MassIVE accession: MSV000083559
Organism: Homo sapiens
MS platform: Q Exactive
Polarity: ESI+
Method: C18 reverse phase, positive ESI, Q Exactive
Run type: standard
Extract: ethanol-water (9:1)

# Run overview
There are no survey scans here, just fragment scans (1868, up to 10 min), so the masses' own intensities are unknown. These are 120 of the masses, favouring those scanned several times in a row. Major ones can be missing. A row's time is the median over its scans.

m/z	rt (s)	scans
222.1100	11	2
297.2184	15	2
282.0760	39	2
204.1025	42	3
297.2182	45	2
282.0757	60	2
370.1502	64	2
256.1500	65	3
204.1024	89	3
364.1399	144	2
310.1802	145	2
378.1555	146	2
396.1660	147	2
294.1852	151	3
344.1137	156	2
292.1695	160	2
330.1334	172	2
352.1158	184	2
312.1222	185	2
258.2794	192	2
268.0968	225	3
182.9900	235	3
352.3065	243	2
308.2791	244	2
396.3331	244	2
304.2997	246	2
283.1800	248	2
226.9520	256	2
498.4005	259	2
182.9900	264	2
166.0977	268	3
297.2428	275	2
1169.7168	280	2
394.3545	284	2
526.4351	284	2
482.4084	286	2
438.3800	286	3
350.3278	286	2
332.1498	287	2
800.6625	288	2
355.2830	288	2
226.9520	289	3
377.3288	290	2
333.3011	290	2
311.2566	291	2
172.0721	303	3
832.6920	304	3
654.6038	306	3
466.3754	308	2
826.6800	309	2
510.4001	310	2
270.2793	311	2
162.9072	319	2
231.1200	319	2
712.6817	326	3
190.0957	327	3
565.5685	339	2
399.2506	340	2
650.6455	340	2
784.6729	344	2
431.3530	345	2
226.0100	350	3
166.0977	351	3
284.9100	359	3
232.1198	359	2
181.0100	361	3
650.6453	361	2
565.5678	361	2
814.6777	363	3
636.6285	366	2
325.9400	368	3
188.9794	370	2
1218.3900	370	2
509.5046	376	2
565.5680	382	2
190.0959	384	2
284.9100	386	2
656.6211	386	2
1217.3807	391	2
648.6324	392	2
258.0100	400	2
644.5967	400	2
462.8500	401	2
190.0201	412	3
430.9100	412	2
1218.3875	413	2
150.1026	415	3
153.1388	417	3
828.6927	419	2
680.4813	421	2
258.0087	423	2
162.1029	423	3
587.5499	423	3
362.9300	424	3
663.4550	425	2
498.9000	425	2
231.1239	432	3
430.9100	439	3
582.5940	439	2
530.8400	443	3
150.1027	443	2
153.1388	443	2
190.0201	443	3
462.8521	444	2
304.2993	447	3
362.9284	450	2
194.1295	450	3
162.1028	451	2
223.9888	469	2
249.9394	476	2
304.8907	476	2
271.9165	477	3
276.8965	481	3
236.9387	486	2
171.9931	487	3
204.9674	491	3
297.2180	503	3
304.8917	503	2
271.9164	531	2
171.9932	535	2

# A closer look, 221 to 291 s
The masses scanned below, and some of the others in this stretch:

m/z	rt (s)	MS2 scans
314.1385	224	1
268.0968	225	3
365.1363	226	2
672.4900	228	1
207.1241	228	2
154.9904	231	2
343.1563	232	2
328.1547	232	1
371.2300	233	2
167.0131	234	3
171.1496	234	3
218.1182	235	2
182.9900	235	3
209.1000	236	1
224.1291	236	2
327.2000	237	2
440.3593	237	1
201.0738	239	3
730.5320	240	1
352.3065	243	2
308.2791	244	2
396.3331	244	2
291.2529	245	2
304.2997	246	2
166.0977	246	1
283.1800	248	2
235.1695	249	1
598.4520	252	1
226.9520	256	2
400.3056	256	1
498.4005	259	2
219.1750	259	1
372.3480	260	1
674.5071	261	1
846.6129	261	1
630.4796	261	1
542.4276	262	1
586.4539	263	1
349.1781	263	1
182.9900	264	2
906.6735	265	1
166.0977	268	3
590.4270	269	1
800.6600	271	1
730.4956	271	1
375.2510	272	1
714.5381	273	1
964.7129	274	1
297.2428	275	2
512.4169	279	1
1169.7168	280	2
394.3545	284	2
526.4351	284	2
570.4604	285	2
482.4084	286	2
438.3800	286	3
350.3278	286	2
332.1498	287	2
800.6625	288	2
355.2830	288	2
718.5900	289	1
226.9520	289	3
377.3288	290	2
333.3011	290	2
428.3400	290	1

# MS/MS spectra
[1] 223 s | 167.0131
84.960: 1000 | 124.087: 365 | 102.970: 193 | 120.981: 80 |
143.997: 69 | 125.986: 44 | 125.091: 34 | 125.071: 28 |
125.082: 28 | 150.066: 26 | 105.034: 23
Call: Likely calcium adduct ion: CaC5H7N2O2+.

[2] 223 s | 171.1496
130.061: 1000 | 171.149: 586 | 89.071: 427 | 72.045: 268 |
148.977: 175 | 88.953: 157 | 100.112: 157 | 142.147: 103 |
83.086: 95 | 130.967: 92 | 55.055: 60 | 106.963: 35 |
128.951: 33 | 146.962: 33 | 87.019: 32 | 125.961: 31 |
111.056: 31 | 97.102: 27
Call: Ion C9H19N2O+, likely [M+H]+ of C9H18N2O; structure open.

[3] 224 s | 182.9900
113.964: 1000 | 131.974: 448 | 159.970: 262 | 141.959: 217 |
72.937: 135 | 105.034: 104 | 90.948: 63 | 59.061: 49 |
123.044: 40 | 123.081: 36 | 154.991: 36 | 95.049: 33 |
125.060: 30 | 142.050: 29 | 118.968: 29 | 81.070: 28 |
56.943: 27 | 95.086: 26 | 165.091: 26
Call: Likely inorganic or metal-containing ion.

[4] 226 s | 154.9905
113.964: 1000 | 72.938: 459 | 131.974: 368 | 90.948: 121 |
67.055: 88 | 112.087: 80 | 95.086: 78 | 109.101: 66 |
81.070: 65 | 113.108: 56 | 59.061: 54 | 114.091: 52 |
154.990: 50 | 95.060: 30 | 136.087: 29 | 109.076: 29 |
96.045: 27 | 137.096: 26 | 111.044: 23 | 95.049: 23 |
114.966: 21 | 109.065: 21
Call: Likely iron adduct ion: FeC4H7N2O+.

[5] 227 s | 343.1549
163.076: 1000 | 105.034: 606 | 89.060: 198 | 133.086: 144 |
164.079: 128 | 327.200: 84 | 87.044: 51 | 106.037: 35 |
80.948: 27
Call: [M+H]+ of C20H22O5; best candidate, uncertain: Di(propylene glycol) dibenzoate, CC(COCC(C)OC(=O)c1ccccc1)OC(=O)c1ccccc1. Class: Benzene and substituted derivatives.
Candidates for C20H22O5 [M+H]+, with the chance of each: 60% Di(propylene glycol) dibenzoate, CC(COCC(C)OC(=O)c1ccccc1)OC(=O)c1ccccc1; 11% 2-(2-benzoyloxypropoxy)propyl benzoate, CC(COC(=O)c1ccccc1)OCC(C)OC(=O)c1ccccc1; 10% 3-(3-benzoyloxypropoxy)propyl benzoate, O=C(OCCCOCCCOC(=O)c1ccccc1)c1ccccc1; 9% 2-(1-benzoyloxypropan-2-yloxy)propyl benzoate, CC(COC(=O)c1ccccc1)OC(C)COC(=O)c1ccccc1; 10% none of these
Peak assignments: 87.044 C4H7O2+; 105.034 C7H5O+; 163.076 C10H11O2+

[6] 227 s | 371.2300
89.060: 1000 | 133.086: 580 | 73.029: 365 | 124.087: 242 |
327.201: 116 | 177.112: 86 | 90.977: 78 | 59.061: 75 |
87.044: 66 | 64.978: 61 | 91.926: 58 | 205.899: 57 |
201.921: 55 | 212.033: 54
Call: [M+H]+ of C16H34O9; best candidate, uncertain: Octaethylene glycol, OCCOCCOCCOCCOCCOCCOCCOCCO.
Candidates for C16H34O9 [M+H]+, with the chance of each: 64% Octaethylene glycol, OCCOCCOCCOCCOCCOCCOCCOCCO; 36% none of these
Peak assignments: 73.029 C3H5O2+; 87.044 C4H7O2+; 89.060 C4H9O2+; 133.086 C6H13O3+; 177.112 C8H17O4+; 327.201 C14H31O8+ loss of C2H4O

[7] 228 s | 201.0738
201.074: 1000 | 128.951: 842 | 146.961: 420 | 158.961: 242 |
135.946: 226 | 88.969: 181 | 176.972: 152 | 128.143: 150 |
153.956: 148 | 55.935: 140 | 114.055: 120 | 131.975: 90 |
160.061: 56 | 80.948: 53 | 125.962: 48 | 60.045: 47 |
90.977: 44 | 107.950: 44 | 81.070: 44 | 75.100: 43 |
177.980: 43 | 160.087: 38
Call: Likely inorganic or metal-containing ion.

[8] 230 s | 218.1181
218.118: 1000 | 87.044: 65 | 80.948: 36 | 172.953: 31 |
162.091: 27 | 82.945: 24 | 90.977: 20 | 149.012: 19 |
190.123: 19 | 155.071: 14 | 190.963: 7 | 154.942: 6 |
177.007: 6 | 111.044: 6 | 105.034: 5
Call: Precursor loses CO to 190.123. Low-mass fragments fit 87.044 C4H7O2+.

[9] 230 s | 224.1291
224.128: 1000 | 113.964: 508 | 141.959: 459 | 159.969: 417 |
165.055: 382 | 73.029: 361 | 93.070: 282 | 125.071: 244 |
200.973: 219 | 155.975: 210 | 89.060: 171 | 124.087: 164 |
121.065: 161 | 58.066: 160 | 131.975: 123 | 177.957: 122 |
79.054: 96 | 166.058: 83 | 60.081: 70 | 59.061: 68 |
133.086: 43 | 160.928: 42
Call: Best ion formula, uncertain: C12H18NO3+.

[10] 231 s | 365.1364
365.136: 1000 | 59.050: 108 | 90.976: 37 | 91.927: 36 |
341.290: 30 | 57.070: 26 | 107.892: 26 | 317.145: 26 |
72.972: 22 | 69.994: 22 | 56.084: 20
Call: Best ion formula, uncertain: C20H22NaO5+. Another ion of the same compound would help confirm this.

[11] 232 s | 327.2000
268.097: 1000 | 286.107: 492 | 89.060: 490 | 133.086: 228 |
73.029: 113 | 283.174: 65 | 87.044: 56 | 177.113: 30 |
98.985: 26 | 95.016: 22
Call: Best ion formula, uncertain: C14H31O8+. A better scan would help confirm this. Much of the strong signal is not assigned to this ion.

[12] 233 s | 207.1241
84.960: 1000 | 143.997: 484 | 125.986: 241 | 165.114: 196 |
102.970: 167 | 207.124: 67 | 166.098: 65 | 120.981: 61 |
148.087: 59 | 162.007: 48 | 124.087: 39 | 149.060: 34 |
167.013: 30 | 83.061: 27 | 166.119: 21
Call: Best ion formula, uncertain: C10H15N4O+. This spectrum alone may not be enough to confirm it. Much of the strong signal is not assigned to this ion.

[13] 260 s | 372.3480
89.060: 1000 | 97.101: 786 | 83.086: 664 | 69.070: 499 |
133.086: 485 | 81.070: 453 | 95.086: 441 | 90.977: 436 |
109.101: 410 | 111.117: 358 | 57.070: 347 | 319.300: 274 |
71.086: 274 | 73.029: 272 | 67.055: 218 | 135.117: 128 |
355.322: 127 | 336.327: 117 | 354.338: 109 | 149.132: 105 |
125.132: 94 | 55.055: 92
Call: Composition C22H46NO3+; not identified further.
Peak assignments: 55.055 C4H7+; 57.070 C4H9+; 67.055 C5H7+; 69.070 C5H9+; 71.086 C5H11+; 73.029 C3H5O2+; 81.070 C6H9+; 83.086 C6H11+; 95.086 C7H11+; 97.101 C7H13+; 109.101 C8H13+; 111.117 C8H15+; 125.132 C9H17+; 135.117 C10H15+; 149.132 C11H17+; 319.300 C22H39O+ loss of 2 H2O + NH3; 336.327 C22H42NO+ loss of 2 H2O; 354.338 C22H44NO2+ loss of H2O; 355.322 C22H43O3+ loss of NH3

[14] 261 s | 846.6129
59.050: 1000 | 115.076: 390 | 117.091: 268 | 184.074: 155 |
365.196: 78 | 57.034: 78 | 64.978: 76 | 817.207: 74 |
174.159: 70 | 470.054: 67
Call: Best ion formula, uncertain: C42H88NO15+.
Candidates for C42H84O15 [M+NH4]+, with the chance of each: 7% CC(O)COC(C)COC(C)COC(C)COC(C)COC(C)COC(C)COC(C)COC(C)COC(C)COC(C)COC(C)COC(C)COCC1CO1 (in silico); 3% CC(CO)OCC(C)OCC(C)OCC(C)OCC(C)OCC(C)OCC(C)OCC(C)OCC(C)OCC(C)OCC(C)OCC(C)OCC(C)OCC1CO1 (in silico); 90% none of these
Peak assignments: 57.034 C3H5O+; 59.050 C3H7O+; 115.076 C6H11O2+; 117.091 C6H13O2+; 365.196 C20H29O6+

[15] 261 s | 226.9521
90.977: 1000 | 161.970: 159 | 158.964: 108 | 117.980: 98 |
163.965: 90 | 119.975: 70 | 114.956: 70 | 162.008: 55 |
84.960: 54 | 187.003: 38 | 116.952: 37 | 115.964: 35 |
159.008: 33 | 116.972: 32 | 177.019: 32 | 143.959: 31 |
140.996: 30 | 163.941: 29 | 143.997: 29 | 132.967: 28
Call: Likely salt cluster ion.

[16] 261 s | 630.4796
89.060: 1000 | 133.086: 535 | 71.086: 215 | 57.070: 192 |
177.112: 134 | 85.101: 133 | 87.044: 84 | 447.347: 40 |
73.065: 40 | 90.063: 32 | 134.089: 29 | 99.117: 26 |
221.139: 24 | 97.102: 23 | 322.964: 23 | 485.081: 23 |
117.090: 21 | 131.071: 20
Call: Tentatively CCCCCCCCCCCOCCOCCOCCOCCOCCOCCOCCOCCOCCOCCO or a related isomer (C31H64O11, [M+NH4]+).
Peak assignments: 57.070 C4H9+; 71.086 C5H11+; 85.101 C6H13+; 87.044 C4H7O2+; 89.060 C4H9O2+; 133.086 C6H13O3+; 177.112 C8H17O4+

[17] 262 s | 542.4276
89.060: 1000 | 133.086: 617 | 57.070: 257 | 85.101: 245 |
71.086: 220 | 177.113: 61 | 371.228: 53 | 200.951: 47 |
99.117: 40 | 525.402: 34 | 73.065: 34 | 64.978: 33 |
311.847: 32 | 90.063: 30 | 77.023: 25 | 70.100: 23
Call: Tentatively CCCCCCCCCCCOCCOCCOCCOCCOCCOCCOCCOCCO or a related isomer (C27H56O9, [M+NH4]+). Class: Organooxygen compounds.
Peak assignments: 57.070 C4H9+; 71.086 C5H11+; 85.101 C6H13+; 89.060 C4H9O2+; 99.117 C7H15+; 133.086 C6H13O3+; 177.113 C8H17O4+; 371.228 C16H35O9+

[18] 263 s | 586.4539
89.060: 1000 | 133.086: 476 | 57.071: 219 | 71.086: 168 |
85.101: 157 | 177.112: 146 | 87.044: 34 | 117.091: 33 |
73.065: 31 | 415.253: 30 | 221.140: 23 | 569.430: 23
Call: Tentatively CCCCCCCCCCCOCCOCCOCCOCCOCCOCCOCCOCCOCCO or a related isomer (C29H60O10, [M+NH4]+). Class: Organooxygen compounds.
Peak assignments: 57.071 C4H9+; 71.086 C5H11+; 85.101 C6H13+; 89.060 C4H9O2+; 133.086 C6H13O3+; 177.112 C8H17O4+

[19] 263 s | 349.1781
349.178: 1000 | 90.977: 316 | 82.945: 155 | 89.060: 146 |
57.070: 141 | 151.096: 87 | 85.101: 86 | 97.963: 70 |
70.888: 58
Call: Low-mass fragments fit 89.060 C4H9O2+, 85.101 C6H13+, 57.070 C4H9+.

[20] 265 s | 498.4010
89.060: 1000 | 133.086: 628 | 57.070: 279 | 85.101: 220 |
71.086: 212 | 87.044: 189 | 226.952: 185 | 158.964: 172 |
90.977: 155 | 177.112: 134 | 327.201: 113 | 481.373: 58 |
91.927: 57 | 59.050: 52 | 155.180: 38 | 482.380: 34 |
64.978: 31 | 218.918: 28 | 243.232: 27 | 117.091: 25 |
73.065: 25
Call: Tentatively CCCCCCCCCCCOCCOCCOCCOCCOCCOCCOCCO or a related isomer (C25H52O8, [M+NH4]+). Class: Organooxygen compounds.
Peak assignments: 57.070 C4H9+; 59.050 C3H7O+; 71.086 C5H11+; 85.101 C6H13+; 87.044 C4H7O2+; 89.060 C4H9O2+; 133.086 C6H13O3+; 177.112 C8H17O4+; 327.201 C14H31O8+; 481.373 C25H53O8+ loss of NH3

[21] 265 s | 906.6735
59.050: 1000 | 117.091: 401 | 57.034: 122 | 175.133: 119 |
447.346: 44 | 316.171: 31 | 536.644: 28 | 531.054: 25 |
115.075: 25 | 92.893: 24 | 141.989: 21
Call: [M+NH4]+ of C45H92O16, probably CC(O)COC(C)COC(C)COC(C)COC(C)COC(C)COC(C)COC(C)COC(C)COC(C)COC(C)COC(C)COC(C)COC(C)COC(C)CO. Class: Organooxygen compounds.
Candidates for C45H92O16 [M+NH4]+, with the chance of each: 78% CC(O)COC(C)COC(C)COC(C)COC(C)COC(C)COC(C)COC(C)COC(C)COC(C)COC(C)COC(C)COC(C)COC(C)COC(C)CO; 22% none of these
Peak assignments: 57.034 C3H5O+; 59.050 C3H7O+; 117.091 C6H13O2+; 175.133 C9H19O3+; 447.346 C28H47O4+

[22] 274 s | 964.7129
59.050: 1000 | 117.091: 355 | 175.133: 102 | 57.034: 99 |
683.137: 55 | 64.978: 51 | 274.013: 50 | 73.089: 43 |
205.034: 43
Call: [M+NH4]+ of C48H98O17, probably CC(O)COC(C)COC(C)COC(C)COC(C)COC(C)COC(C)COC(C)COC(C)COC(C)COC(C)COC(C)COC(C)COC(C)COC(C)COC(C)CO. Class: Organooxygen compounds.
Candidates for C48H98O17 [M+NH4]+, with the chance of each: 73% CC(O)COC(C)COC(C)COC(C)COC(C)COC(C)COC(C)COC(C)COC(C)COC(C)COC(C)COC(C)COC(C)COC(C)COC(C)COC(C)CO; 27% none of these
Peak assignments: 57.034 C3H5O+; 59.050 C3H7O+; 117.091 C6H13O2+; 175.133 C9H19O3+; 205.034 C7H9O7+

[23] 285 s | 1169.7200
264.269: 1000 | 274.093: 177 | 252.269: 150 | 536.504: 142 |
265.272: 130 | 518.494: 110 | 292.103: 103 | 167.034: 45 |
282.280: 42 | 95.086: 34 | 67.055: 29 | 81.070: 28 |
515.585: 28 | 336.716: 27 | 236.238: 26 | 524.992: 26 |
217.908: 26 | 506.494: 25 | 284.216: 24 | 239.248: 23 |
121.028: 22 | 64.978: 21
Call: Tentatively GM3 t18:0/16:1, CCCCCCCCCC=CCCCCC(=O)NC(COC1OC(CO)C(OC2OC(CO)C(O)C(OC3(C(=O)O)CC(O)C(NC(C)=O)C(C(O)C(O)CO)O3)C2O)C(O)C1O)C(O)C(O)CCCCCCCCCCCCCC or a related isomer (C57H104N2O22, [M+H]+).
Peak assignments: 167.034 C8H7O4+; 252.269 C17H34N+; 264.269 C18H34N+; 274.093 C11H16NO7+; 282.280 C18H36NO+; 292.103 C11H18NO8+; 518.494 C34H64NO2+

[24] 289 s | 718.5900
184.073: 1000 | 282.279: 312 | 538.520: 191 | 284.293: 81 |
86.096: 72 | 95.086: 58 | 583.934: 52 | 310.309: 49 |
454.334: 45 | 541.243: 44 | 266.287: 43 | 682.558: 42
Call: Low-mass fragments fit 95.086 C7H11+, 86.096 C5H12N+.

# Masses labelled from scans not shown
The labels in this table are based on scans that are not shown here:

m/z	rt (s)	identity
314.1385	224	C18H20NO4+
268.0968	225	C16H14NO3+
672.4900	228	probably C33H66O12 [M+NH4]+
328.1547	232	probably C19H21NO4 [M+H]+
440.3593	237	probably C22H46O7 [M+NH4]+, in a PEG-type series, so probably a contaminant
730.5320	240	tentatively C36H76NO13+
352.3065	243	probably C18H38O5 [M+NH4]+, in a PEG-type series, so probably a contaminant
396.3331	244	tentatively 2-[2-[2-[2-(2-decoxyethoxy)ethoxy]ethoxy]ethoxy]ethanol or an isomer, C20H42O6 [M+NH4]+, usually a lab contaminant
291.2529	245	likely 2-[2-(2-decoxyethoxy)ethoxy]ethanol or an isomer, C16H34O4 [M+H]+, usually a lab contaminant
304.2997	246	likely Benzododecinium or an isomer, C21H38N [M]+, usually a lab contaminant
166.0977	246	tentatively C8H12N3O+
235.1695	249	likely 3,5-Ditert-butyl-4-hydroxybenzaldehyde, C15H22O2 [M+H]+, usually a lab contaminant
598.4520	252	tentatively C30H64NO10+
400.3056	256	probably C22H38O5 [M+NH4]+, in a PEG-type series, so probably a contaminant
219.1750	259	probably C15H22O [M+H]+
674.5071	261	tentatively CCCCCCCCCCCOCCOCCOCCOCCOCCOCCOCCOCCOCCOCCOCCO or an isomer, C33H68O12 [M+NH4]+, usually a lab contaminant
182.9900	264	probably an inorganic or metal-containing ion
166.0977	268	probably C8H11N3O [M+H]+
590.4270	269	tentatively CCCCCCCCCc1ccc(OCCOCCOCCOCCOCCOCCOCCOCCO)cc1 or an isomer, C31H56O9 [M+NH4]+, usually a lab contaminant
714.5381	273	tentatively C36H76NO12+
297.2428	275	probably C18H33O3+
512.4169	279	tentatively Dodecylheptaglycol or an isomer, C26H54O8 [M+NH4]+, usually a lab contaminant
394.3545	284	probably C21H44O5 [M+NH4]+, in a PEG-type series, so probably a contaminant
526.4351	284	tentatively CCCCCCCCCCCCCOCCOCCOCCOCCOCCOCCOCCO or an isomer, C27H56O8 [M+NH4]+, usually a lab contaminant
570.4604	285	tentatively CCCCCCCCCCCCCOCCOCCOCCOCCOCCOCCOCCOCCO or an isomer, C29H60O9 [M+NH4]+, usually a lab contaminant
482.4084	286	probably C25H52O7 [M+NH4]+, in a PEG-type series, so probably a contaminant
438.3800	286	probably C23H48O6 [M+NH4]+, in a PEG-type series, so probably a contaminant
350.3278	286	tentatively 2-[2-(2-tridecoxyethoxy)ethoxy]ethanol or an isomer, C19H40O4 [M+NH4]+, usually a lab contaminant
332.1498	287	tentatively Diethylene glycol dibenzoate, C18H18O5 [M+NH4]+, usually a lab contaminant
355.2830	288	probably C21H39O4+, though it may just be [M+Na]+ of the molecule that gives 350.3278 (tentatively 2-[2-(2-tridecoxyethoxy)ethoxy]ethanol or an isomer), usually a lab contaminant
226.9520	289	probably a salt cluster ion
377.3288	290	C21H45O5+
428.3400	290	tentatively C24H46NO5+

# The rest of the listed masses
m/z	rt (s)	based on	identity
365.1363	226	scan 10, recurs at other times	tentatively C20H22NaO5+ (perhaps background, or a peak's tail)
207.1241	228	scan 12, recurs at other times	tentatively C10H15N4O+ (the spectrum may be mixed) (perhaps background, or a peak's tail)
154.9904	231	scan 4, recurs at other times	probably an iron adduct ion (perhaps background, or a peak's tail)
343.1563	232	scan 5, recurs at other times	tentatively Di(propylene glycol) dibenzoate, C20H22O5 [M+H]+, usually a lab contaminant (perhaps background, or a peak's tail)
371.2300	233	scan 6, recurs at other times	tentatively Octaethylene glycol, C16H34O9 [M+H]+, usually a lab contaminant (perhaps background, or a peak's tail)
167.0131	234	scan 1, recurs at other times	probably a calcium adduct ion (perhaps background, or a peak's tail)
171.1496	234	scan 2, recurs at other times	probably C9H18N2O [M+H]+ (perhaps background, or a peak's tail)
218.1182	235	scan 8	unlabelled
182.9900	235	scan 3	probably an inorganic or metal-containing ion
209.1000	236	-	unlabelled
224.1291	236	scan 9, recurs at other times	tentatively C12H18NO3+ (perhaps background, or a peak's tail)
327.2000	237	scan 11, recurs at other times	tentatively C14H31O8+ (the spectrum may be mixed) (perhaps background, or a peak's tail)
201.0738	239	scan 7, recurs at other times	probably an inorganic or metal-containing ion (perhaps background, or a peak's tail)
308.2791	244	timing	probably [M+NH4]+ of the molecule that gives 291.2529 (likely 2-[2-(2-decoxyethoxy)ethoxy]ethanol or an isomer), usually a lab contaminant
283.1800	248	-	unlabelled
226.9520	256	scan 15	probably a salt cluster ion
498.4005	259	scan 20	tentatively CCCCCCCCCCCOCCOCCOCCOCCOCCOCCOCCO or an isomer, C25H52O8 [M+NH4]+, usually a lab contaminant
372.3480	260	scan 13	C22H46NO3+
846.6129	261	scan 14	tentatively C42H88NO15+
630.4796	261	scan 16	tentatively CCCCCCCCCCCOCCOCCOCCOCCOCCOCCOCCOCCOCCOCCO or an isomer, C31H64O11 [M+NH4]+, usually a lab contaminant
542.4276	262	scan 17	tentatively CCCCCCCCCCCOCCOCCOCCOCCOCCOCCOCCOCCO or an isomer, C27H56O9 [M+NH4]+, usually a lab contaminant
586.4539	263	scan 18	tentatively CCCCCCCCCCCOCCOCCOCCOCCOCCOCCOCCOCCOCCO or an isomer, C29H60O10 [M+NH4]+, usually a lab contaminant
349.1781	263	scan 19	unlabelled
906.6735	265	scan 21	likely CC(O)COC(C)COC(C)COC(C)COC(C)COC(C)COC(C)COC(C)COC(C)COC(C)COC(C)COC(C)COC(C)COC(C)COC(C)CO, C45H92O16 [M+NH4]+, usually a lab contaminant
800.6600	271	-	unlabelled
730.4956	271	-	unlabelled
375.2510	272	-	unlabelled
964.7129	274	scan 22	likely CC(O)COC(C)COC(C)COC(C)COC(C)COC(C)COC(C)COC(C)COC(C)COC(C)COC(C)COC(C)COC(C)COC(C)COC(C)COC(C)CO, C48H98O17 [M+NH4]+, usually a lab contaminant
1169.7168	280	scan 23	tentatively GM3 t18:0/16:1 or an isomer, C57H104N2O22 [M+H]+
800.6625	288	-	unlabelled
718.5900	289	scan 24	unlabelled
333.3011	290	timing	probably [M+H]+ of the molecule that gives 350.3278 (tentatively 2-[2-(2-tridecoxyethoxy)ethoxy]ethanol or an isomer), usually a lab contaminant

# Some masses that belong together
- At 245 s, 2 masses probably come from one molecule, likely 2-[2-(2-decoxyethoxy)ethoxy]ethanol or an isomer (C16H34O4), usually a lab contaminant: 291.2529 [M+H]+ and 308.2791 [M+NH4]+.
- At 286 s, 2 masses probably come from one molecule, tentatively 2-[2-(2-tridecoxyethoxy)ethoxy]ethanol or an isomer (C19H40O4), usually a lab contaminant: 350.3278 [M+NH4]+ and 333.3011 [M+H]+.